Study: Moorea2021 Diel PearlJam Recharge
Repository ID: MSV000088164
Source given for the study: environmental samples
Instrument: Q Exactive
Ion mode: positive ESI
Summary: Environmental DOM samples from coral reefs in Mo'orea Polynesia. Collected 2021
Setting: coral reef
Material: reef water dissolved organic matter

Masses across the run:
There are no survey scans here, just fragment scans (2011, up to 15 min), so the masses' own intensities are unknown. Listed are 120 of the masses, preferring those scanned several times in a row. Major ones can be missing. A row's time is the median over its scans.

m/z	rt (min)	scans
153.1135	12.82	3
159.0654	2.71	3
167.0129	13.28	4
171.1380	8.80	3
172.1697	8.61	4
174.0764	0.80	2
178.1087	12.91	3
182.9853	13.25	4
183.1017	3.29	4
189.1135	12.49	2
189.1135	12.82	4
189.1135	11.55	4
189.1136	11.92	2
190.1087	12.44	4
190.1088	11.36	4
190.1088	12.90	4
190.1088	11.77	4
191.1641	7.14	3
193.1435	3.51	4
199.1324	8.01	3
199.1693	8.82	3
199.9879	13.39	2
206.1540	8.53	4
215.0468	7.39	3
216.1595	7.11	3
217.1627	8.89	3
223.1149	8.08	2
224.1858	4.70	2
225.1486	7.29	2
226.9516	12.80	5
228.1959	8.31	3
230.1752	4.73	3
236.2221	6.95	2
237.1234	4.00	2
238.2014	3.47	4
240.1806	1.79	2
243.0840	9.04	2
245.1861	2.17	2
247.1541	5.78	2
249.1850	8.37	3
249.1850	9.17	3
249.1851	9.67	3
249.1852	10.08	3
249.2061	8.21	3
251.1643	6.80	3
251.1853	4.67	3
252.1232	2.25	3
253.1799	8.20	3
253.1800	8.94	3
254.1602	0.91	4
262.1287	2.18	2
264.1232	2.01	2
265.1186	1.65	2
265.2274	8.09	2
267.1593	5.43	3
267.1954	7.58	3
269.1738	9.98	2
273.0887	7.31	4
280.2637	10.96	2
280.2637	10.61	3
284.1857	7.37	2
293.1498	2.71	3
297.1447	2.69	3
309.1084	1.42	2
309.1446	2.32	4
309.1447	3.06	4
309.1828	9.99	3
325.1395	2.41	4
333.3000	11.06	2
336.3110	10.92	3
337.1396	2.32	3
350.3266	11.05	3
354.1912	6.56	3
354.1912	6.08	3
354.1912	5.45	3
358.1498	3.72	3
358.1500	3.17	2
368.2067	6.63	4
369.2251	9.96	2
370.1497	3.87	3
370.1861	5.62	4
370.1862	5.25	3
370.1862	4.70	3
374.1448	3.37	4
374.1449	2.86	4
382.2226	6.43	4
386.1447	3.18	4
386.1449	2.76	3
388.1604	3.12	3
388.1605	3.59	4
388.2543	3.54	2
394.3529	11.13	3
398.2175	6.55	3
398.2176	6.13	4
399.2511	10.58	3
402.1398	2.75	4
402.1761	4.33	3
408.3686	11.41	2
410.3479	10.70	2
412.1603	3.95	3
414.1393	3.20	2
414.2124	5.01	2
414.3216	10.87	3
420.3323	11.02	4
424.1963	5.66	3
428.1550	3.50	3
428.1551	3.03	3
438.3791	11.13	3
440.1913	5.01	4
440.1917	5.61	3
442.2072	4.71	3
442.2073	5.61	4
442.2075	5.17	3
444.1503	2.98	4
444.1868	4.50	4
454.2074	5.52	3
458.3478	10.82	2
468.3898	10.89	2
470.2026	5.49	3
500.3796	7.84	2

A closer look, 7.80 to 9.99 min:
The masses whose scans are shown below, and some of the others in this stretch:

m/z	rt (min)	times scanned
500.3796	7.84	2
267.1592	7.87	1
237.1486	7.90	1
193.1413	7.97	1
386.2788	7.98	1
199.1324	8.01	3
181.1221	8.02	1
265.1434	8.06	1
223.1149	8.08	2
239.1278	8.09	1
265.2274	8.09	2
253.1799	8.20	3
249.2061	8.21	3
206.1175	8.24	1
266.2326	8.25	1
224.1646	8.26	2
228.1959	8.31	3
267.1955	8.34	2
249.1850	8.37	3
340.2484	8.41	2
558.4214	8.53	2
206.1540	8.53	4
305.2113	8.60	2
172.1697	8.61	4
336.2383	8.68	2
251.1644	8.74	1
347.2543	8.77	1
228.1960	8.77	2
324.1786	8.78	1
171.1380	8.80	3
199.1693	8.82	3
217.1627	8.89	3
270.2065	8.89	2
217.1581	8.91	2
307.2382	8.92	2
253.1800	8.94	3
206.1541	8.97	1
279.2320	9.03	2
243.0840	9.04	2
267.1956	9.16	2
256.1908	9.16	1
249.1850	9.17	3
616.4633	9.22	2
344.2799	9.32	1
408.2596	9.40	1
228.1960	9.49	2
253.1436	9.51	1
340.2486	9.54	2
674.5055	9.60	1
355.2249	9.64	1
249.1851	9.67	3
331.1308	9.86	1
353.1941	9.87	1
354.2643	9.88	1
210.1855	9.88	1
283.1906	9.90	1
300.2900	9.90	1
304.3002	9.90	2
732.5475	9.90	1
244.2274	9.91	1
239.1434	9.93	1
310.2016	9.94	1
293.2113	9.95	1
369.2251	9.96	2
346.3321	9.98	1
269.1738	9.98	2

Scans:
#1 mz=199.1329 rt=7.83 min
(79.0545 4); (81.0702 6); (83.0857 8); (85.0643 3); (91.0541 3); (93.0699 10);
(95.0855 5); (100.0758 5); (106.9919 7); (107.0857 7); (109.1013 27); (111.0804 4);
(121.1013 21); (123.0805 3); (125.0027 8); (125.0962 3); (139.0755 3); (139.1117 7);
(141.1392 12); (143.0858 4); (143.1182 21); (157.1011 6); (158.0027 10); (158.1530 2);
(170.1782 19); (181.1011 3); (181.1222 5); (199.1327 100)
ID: Composition C11H19O3+; not identified further. Confidence 1.00.
Assigned peaks:
199.1327: C11H19O3+ (precursor)
181.1222: C11H17O2+ (loss of H2O)
139.1117: C9H15O+ (loss of C2H4O2)
139.0755: C8H11O2+ (loss of C3H8O)
125.0962: C8H13O+ (loss of C3H6O2)
123.0805: C8H11O+ (loss of C3H8O2)
121.1013: C9H13+ (loss of C2H6O3)
111.0804: C7H11O+ (loss of C4H8O2)
109.1013: C8H13+ (loss of C3H6O3)
107.0857: C8H11+ (loss of C3H8O3)
95.0855: C7H11+
93.0699: C7H9+
91.0541: C7H7+
85.0643: C5H9O+
83.0857: C6H11+
81.0702: C6H9+
79.0545: C6H7+

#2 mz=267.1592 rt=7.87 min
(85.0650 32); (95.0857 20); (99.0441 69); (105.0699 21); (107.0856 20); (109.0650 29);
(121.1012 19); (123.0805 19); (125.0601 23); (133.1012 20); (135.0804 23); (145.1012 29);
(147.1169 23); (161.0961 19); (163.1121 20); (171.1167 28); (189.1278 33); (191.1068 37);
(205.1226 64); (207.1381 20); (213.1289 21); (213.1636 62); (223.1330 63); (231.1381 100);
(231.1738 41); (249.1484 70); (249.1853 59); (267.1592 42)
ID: Composition C15H23O4+; not identified further. Confidence 1.00.
Assigned peaks:
267.1592: C15H23O4+ (precursor)
249.1484: C15H21O3+ (loss of H2O)
231.1381: C15H19O2+ (loss of 2 H2O)
223.1330: C13H19O3+ (loss of C2H4O)
207.1381: C13H19O2+ (loss of C2H4O2)
205.1226: C13H17O2+ (loss of C2H6O2)
191.1068: C12H15O2+ (loss of C3H8O2)
189.1278: C13H17O+ (loss of C2H6O3)
171.1167: C13H15+
163.1121: C11H15O+
161.0961: C11H13O+
147.1169: C11H15+
145.1012: C11H13+
135.0804: C9H11O+
133.1012: C10H13+
125.0601: C7H9O2+
123.0805: C8H11O+
121.1012: C9H13+
109.0650: C7H9O+
107.0856: C8H11+
105.0699: C8H9+
99.0441: C5H7O2+
95.0857: C7H11+
85.0650: C5H9O+

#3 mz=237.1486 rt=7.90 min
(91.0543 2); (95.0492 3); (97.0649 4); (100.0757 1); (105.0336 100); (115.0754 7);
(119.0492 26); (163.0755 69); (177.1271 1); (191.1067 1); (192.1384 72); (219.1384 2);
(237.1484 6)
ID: C14H21O3+; most likely C14H20O3 as [M+H]+. No structure assigned. Confidence 0.98. Likely class: Benzene and substituted derivatives.
Assigned peaks:
237.1484: C14H21O3+ (precursor)
163.0755: C10H11O2+ (loss of C4H10O)
119.0492: C8H7O+
115.0754: C6H11O2+
105.0336: C7H5O+

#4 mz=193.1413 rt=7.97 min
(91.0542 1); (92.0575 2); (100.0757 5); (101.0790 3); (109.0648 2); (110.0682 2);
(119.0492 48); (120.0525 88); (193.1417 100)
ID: Composition C12H18NO+; not identified further. The selected precursor is its M+1 isotope peak.

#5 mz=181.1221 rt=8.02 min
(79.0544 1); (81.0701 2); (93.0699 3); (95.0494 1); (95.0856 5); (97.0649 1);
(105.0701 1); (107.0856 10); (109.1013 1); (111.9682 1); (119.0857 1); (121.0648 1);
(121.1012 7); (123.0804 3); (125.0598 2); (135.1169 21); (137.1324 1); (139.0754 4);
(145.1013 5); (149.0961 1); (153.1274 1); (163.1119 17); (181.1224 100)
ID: Level 2: Dihydroactinidiolide | C11H16O2 | [M+H]+ | CC1(C)CCCC2(C)OC(=O)C=C12.
Assigned peaks:
181.1224: C11H17O2+ (precursor)
163.1119: C11H15O+ (loss of H2O)
153.1274: C10H17O+ (loss of CO)
145.1013: C11H13+ (loss of 2 H2O)
139.0754: C8H11O2+ (loss of C3H6)
137.1324: C10H17+ (loss of CO2)
135.1169: C10H15+ (loss of CH2O2)
125.0598: C7H9O2+ (loss of C4H8)
123.0804: C8H11O+ (loss of C3H6O)
121.1012: C9H13+ (loss of C2H4O2)
121.0648: C8H9O+ (loss of C3H8O)
119.0857: C9H11+ (loss of C2H6O2)
109.1013: C8H13+ (loss of C3H4O2)
107.0856: C8H11+ (loss of C3H6O2)
105.0701: C8H9+ (loss of C3H8O2)
97.0649: C6H9O+ (loss of C5H8O)
95.0856: C7H11+ (loss of C4H6O2)
93.0699: C7H9+ (loss of C4H8O2)
81.0701: C6H9+
79.0544: C6H7+

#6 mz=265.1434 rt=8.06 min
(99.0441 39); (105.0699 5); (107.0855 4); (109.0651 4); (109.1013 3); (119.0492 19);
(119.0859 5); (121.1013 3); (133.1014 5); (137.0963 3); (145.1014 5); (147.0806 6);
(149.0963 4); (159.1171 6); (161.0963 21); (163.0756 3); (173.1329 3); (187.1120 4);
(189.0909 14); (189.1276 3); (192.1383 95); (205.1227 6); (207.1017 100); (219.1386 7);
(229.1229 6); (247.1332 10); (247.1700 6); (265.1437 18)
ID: Composition C15H21O4+; not identified further. Confidence 1.00.
Assigned peaks:
265.1437: C15H21O4+ (precursor)
247.1332: C15H19O3+ (loss of H2O)
229.1229: C15H17O2+ (loss of 2 H2O)
219.1386: C14H19O2+ (loss of CH2O2)
207.1017: C12H15O3+ (loss of C3H6O)
205.1227: C13H17O2+ (loss of C2H4O2)
189.0909: C12H13O2+ (loss of C3H8O2)
161.0963: C11H13O+
159.1171: C12H15+
149.0963: C10H13O+
147.0806: C10H11O+
145.1014: C11H13+
133.1014: C10H13+
119.0859: C9H11+
119.0492: C8H7O+
109.0651: C7H9O+
107.0855: C8H11+
105.0699: C8H9+
99.0441: C5H7O2+

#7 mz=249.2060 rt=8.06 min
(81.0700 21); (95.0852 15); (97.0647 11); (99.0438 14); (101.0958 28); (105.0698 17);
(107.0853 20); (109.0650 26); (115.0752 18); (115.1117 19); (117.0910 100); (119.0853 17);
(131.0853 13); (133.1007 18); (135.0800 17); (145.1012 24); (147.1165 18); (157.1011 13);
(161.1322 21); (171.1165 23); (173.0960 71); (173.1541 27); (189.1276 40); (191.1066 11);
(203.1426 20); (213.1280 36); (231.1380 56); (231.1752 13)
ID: C13H29O4+; most likely C13H28O4 as [M+H]+. No structure assigned. Confidence 0.93. Likely class: Organooxygen compounds.
Assigned peaks:
173.1541: C10H21O2+ (loss of C3H8O2)
161.1322: C12H17+
147.1165: C11H15+
133.1007: C10H13+
119.0853: C9H11+
117.0910: C6H13O2+
115.1117: C7H15O+
115.0752: C6H11O2+
109.0650: C7H9O+
107.0853: C8H11+
105.0698: C8H9+
101.0958: C6H13O+
99.0438: C5H7O2+
97.0647: C6H9O+
95.0852: C7H11+
81.0700: C6H9+

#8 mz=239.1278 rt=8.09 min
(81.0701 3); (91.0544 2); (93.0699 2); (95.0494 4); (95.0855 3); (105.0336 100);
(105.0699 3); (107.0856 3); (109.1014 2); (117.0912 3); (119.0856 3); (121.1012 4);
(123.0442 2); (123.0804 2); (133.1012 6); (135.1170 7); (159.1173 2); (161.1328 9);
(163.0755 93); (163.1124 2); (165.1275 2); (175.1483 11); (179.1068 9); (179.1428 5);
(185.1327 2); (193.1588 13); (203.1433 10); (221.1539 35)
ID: C13H19O4+; most likely C13H18O4 as [M+H]+. No structure assigned. Confidence 0.94.
Assigned peaks:
179.1068: C11H15O2+ (loss of C2H4O2)
163.0755: C10H11O2+ (loss of C3H8O2)
161.1328: C12H17+ (loss of CH2O4)
135.1170: C10H15+
133.1012: C10H13+
105.0336: C7H5O+
95.0494: C6H7O+

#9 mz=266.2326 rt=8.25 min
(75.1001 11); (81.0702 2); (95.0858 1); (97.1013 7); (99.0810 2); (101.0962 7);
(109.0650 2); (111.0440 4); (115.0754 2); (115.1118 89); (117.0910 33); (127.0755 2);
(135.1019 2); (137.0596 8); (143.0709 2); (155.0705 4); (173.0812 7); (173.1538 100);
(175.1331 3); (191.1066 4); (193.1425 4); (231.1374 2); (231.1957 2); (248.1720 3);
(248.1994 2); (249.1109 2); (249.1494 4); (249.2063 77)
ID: Appears at about the same time as scan 7, and together they fit one molecule, C13H28O4, as [M+H]+ there and [M+NH4]+ here. [M+NH4]+ of C13H28O4; best candidate, uncertain: Tri(propylene glycol) butyl ether, CCCCOCC(C)OCC(C)OCC(C)O. Confidence 0.69.
Ranked candidates for C13H28O4 [M+NH4]+:
0.69 Tri(propylene glycol) butyl ether, CCCCOCC(C)OCC(C)OCC(C)O
0.08 3-[3-(3-butoxypropoxy)propoxy]propan-1-ol, CCCCOCCCOCCCOCCCO
0.23 something else
Assigned peaks:
249.2063: C13H29O4+ (loss of NH3)
173.1538: C10H21O2+
117.0910: C6H13O2+
115.1118: C7H15O+
101.0962: C6H13O+
97.1013: C7H13+

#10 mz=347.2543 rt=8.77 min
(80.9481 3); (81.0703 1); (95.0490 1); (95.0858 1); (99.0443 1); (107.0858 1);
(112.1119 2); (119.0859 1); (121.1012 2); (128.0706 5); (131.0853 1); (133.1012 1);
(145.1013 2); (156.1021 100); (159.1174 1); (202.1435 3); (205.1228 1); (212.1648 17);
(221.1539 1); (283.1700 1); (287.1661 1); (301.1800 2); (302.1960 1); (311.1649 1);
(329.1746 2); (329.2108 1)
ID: Ion formula probably C17H35N2O5+. This ion alone may not settle the call. Confidence 0.71.
Assigned peaks:
212.1648: C12H22NO2+
156.1021: C8H14NO2+
128.0706: C6H10NO2+

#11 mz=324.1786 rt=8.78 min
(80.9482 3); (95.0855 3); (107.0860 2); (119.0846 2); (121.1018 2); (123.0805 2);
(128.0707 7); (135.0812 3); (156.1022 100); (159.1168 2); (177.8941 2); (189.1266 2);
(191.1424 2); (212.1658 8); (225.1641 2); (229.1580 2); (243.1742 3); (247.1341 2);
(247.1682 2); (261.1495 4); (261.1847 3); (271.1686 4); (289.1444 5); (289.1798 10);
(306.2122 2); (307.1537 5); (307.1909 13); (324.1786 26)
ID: Ion formula probably C15H27NNaO5+. This ion alone may not settle the call. Confidence 0.88.
Assigned peaks:
324.1786: C15H27NNaO5+ (precursor)
156.1022: C8H14NO2+
128.0707: C6H10NO2+

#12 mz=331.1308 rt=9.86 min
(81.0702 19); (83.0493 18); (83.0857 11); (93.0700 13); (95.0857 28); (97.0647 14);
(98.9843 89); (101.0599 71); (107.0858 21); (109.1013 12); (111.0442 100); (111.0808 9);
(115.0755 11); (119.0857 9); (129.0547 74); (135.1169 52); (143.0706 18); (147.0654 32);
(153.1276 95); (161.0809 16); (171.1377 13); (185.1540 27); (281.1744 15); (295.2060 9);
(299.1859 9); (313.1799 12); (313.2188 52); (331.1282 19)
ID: Ion formula probably C17H24KO4+. This ion alone may not settle the call. Confidence 0.63.
Assigned peaks:
331.1282: C17H24KO4+ (precursor)
185.1540: C11H21O2+
171.1377: C10H19O2+
161.0809: C7H13O4+
153.1276: C10H17O+
147.0654: C6H11O4+
143.0706: C7H11O3+
135.1169: C10H15+
129.0547: C6H9O3+
119.0857: C9H11+
115.0755: C6H11O2+
111.0808: C7H11O+
111.0442: C6H7O2+
109.1013: C8H13+
107.0858: C8H11+
101.0599: C5H9O2+
98.9843: C2H4KO2+
97.0647: C6H9O+
95.0857: C7H11+
93.0700: C7H9+
83.0857: C6H11+
83.0493: C5H7O+
81.0702: C6H9+

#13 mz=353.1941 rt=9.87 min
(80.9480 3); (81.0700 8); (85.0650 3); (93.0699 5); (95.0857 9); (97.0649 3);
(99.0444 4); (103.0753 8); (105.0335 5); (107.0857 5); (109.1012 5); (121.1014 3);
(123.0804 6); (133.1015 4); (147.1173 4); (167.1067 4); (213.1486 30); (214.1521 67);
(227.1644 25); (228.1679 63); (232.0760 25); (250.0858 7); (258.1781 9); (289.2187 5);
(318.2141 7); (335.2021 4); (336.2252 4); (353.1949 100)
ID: Ion formula probably C17H30NaO6+. This ion alone may not settle the call.

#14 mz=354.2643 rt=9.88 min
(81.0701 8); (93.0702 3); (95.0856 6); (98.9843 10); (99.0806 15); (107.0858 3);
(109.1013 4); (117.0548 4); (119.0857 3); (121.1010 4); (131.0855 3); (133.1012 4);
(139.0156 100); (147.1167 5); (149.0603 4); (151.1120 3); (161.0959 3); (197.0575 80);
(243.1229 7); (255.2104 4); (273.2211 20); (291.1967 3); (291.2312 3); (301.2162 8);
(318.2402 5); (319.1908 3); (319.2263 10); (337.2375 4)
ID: C20H36NO4+; most likely C20H32O4 as [M+NH4]+. No structure assigned. Some main peaks are unassigned, so the spectrum may be mixed.

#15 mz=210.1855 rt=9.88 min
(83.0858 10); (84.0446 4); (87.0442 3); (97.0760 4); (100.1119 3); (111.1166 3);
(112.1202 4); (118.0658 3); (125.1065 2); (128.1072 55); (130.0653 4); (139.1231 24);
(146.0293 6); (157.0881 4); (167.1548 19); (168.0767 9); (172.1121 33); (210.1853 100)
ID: Composition C13H24NO+; not identified further. This scan alone may not settle the call.

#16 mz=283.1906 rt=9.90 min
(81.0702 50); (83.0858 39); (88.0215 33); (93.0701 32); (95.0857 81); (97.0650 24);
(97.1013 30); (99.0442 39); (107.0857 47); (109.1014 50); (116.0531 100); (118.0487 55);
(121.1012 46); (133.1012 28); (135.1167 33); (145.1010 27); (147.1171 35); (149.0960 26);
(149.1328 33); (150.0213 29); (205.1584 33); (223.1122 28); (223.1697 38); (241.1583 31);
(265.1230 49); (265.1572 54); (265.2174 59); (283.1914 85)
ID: Composition C16H27O4+; not identified further. This scan alone may not settle the call. Confidence 0.93.
Assigned peaks:
283.1914: C16H27O4+ (precursor)
223.1697: C14H23O2+ (loss of C2H4O2)
205.1584: C14H21O+ (loss of C2H6O3)
149.1328: C11H17+
149.0960: C10H13O+
147.1171: C11H15+
145.1010: C11H13+
135.1167: C10H15+
133.1012: C10H13+
121.1012: C9H13+
109.1014: C8H13+
107.0857: C8H11+
99.0442: C5H7O2+
97.1013: C7H13+
97.0650: C6H9O+
95.0857: C7H11+
93.0701: C7H9+
83.0858: C6H11+
81.0702: C6H9+

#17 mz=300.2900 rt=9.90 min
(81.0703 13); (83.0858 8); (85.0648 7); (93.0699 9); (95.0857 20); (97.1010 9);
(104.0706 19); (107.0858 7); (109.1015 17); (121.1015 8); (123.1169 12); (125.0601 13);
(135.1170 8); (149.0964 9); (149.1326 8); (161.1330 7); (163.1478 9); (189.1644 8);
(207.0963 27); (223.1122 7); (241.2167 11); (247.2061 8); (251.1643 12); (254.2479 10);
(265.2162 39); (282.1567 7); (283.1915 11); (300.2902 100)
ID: Composition C18H38NO2+; not identified further. Confidence 0.91.
Assigned peaks:
300.2902: C18H38NO2+ (precursor)
254.2479: C16H32NO+ (loss of C2H6O)
241.2167: C15H29O2+ (loss of C3H9N)
163.1478: C12H19+
161.1330: C12H17+
149.1326: C11H17+
135.1170: C10H15+
123.1169: C9H15+
121.1015: C9H13+
109.1015: C8H13+
107.0858: C8H11+
104.0706: C4H10NO2+
97.1010: C7H13+
95.0857: C7H11+
93.0699: C7H9+
85.0648: C5H9O+
83.0858: C6H11+
81.0703: C6H9+

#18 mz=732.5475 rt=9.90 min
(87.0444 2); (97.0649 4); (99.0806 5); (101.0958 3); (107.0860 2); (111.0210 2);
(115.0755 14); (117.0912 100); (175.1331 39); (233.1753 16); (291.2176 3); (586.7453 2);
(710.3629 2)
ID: Likely PPG (12), CC(O)COC(C)COC(C)COC(C)COC(C)COC(C)COC(C)COC(C)COC(C)COC(C)COC(C)COC(C)CO (C36H74O13, [M+NH4]+). Confidence 0.89.
Ranked candidates for C36H74O13 [M+NH4]+:
0.89 PPG (12), CC(O)COC(C)COC(C)COC(C)COC(C)COC(C)COC(C)COC(C)COC(C)COC(C)COC(C)COC(C)CO
0.11 something else
Assigned peaks:
233.1753: C12H25O4+
175.1331: C9H19O3+
117.0912: C6H13O2+
115.0755: C6H11O2+
99.0806: C6H11O+
97.0649: C6H9O+

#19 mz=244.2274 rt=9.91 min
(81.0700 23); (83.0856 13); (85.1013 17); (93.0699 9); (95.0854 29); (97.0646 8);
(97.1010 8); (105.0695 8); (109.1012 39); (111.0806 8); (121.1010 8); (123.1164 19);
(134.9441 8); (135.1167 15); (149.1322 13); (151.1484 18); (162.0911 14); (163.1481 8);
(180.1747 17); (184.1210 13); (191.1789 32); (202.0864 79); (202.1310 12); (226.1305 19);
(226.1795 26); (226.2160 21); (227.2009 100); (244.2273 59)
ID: Tentatively the lipid NAE 12:0 (C14H29NO2, [M+H]+). Confidence 0.53.
Assigned peaks:
244.2273: C14H30NO2+ (precursor)
227.2009: C14H27O2+ (loss of NH3)
226.2160: C14H28NO+ (loss of H2O)
191.1789: C14H23+ (loss of 2 H2O + NH3)
180.1747: C12H22N+
163.1481: C12H19+
151.1484: C11H19+
149.1322: C11H17+
123.1164: C9H15+
121.1010: C9H13+
111.0806: C7H11O+
109.1012: C8H13+
105.0695: C8H9+
97.1010: C7H13+
97.0646: C6H9O+
95.0854: C7H11+
93.0699: C7H9+
85.1013: C6H13+
83.0856: C6H11+
81.0700: C6H9+

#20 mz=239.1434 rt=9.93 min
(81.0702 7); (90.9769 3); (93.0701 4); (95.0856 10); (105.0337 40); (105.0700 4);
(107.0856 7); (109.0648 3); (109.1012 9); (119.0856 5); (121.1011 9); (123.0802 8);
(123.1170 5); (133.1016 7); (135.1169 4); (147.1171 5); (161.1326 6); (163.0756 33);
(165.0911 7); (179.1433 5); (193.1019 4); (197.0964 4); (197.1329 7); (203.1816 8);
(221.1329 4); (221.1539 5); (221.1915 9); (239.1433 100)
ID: Ion formula probably C17H19O+. Confidence 0.75.
Assigned peaks:
239.1433: C17H19O+ (precursor)
221.1329: C17H17+ (loss of H2O)
197.1329: C15H17+ (loss of C2H2O)
197.0964: C14H13O+ (loss of C3H6)
193.1019: C15H13+ (loss of C2H6O)
147.1171: C11H15+ (loss of C6H4O)
135.1169: C10H15+
133.1016: C10H13+
123.1170: C9H15+
123.0802: C8H11O+
121.1011: C9H13+
119.0856: C9H11+
109.1012: C8H13+
109.0648: C7H9O+
107.0856: C8H11+
105.0700: C8H9+
105.0337: C7H5O+
95.0856: C7H11+
93.0701: C7H9+
81.0702: C6H9+

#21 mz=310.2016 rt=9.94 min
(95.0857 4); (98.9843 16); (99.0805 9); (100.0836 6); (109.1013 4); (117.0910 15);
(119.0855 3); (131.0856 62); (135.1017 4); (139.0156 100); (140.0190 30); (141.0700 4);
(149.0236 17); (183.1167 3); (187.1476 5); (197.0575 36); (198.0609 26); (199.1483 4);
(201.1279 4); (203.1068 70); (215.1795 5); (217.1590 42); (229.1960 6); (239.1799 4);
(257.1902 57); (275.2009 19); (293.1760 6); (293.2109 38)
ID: C17H28NO4+; most likely C17H24O4 as [M+NH4]+. No structure assigned. Some main peaks are unassigned, so the spectrum may be mixed.

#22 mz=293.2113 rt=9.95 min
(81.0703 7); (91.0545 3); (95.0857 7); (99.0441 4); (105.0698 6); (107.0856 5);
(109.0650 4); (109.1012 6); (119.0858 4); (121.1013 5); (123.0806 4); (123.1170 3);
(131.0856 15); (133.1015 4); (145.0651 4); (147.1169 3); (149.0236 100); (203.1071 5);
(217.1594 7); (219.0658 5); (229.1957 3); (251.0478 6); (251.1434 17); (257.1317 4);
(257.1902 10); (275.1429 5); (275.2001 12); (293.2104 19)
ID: Composition C18H29O3+; not identified further.

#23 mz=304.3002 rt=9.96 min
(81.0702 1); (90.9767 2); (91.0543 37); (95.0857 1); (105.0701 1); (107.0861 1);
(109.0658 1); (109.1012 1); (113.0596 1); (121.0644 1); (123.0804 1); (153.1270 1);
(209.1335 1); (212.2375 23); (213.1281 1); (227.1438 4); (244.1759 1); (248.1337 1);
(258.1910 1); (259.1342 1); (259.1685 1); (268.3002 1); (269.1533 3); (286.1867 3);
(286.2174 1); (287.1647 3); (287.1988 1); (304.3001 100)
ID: Composition C21H38N+; not identified further. This scan alone may not settle the call. Confidence 0.95.
Assigned peaks:
304.3001: C21H38N+ (precursor)
212.2375: C14H30N+ (loss of C7H8)
91.0543: C7H7+

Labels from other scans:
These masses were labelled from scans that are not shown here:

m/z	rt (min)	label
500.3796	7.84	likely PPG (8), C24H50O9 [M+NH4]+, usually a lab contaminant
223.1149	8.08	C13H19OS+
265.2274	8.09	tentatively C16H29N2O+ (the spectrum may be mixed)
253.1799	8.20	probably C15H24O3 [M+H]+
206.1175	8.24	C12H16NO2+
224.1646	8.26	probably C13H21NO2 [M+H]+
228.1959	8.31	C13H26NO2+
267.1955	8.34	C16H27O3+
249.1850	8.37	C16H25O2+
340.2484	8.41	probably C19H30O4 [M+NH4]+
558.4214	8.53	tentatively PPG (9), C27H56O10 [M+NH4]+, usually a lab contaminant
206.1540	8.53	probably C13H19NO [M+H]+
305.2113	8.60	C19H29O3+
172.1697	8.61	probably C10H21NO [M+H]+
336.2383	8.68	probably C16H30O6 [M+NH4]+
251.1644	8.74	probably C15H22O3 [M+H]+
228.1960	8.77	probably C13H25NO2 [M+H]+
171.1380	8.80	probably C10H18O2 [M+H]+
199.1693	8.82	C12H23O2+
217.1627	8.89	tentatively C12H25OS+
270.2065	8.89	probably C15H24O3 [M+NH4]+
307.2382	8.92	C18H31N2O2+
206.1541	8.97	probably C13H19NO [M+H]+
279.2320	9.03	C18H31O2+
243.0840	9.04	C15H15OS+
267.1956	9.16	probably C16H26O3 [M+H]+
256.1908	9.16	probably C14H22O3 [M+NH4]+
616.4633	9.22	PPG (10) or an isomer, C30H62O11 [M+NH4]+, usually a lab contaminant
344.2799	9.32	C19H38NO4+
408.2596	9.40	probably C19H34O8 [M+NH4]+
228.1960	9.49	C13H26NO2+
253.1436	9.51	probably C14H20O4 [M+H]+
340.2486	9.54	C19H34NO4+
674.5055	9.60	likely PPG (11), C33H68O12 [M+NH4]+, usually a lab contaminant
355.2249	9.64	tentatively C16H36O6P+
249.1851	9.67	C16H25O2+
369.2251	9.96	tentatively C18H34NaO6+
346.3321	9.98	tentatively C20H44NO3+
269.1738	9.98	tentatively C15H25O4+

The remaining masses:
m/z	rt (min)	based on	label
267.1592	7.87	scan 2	C15H23O4+
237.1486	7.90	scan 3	probably C14H20O3 [M+H]+
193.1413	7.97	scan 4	perhaps an isotope peak of C12H18NO+
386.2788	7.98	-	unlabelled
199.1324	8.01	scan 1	C11H19O3+
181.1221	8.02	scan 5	putatively Dihydroactinidiolide, C11H16O2 [M+H]+
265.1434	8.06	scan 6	C15H21O4+
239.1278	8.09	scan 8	probably C13H18O4 [M+H]+
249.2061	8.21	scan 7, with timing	probably [M+H]+ of the molecule that gives 266.2326 (tentatively Tri(propylene glycol) butyl ether), usually a lab contaminant
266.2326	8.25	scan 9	tentatively Tri(propylene glycol) butyl ether, C13H28O4 [M+NH4]+, usually a lab contaminant
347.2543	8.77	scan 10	tentatively C17H35N2O5+
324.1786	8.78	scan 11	tentatively C15H27NNaO5+
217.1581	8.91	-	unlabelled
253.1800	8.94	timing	probably [M+H]+ of the molecule that gives 270.2065 (C15H24O3)
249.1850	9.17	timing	probably [M+H-H2O]+ of the molecule that gives 267.1956 (C16H26O3)
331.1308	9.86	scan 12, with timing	probably [M+K]+ of the molecule that gives 310.2016 (C17H24O4)
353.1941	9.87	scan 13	tentatively C17H30NaO6+
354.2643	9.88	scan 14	probably C20H32O4 [M+NH4]+ (the spectrum may be mixed)
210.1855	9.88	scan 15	probably C13H24NO+
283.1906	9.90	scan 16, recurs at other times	probably C16H27O4+ (perhaps background, or a peak's tail)
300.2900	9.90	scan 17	C18H38NO2+
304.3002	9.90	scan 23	probably C21H38N+
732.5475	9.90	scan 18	likely PPG (12), C36H74O13 [M+NH4]+, usually a lab contaminant
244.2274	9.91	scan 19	tentatively NAE 12:0, C14H29NO2 [M+H]+
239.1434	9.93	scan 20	tentatively C17H19O+
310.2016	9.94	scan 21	probably C17H24O4 [M+NH4]+ (the spectrum may be mixed)
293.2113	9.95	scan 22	probably C18H29O3+

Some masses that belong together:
- At 8.25 min, 2 masses probably come from one molecule, tentatively Tri(propylene glycol) butyl ether (C13H28O4), usually a lab contaminant: 266.2326 [M+NH4]+ and 249.2061 [M+H]+.
- At 8.89 min, 2 masses probably come from one molecule, C15H24O3: 270.2065 [M+NH4]+ and 253.1800 [M+H]+.
- At 9.16 min, 2 masses probably come from one molecule, C16H26O3: 267.1956 [M+H]+ and 249.1850 [M+H-H2O]+.
- At 9.94 min, 2 masses probably come from one molecule, C17H24O4: 310.2016 [M+NH4]+ and 331.1308 [M+K]+.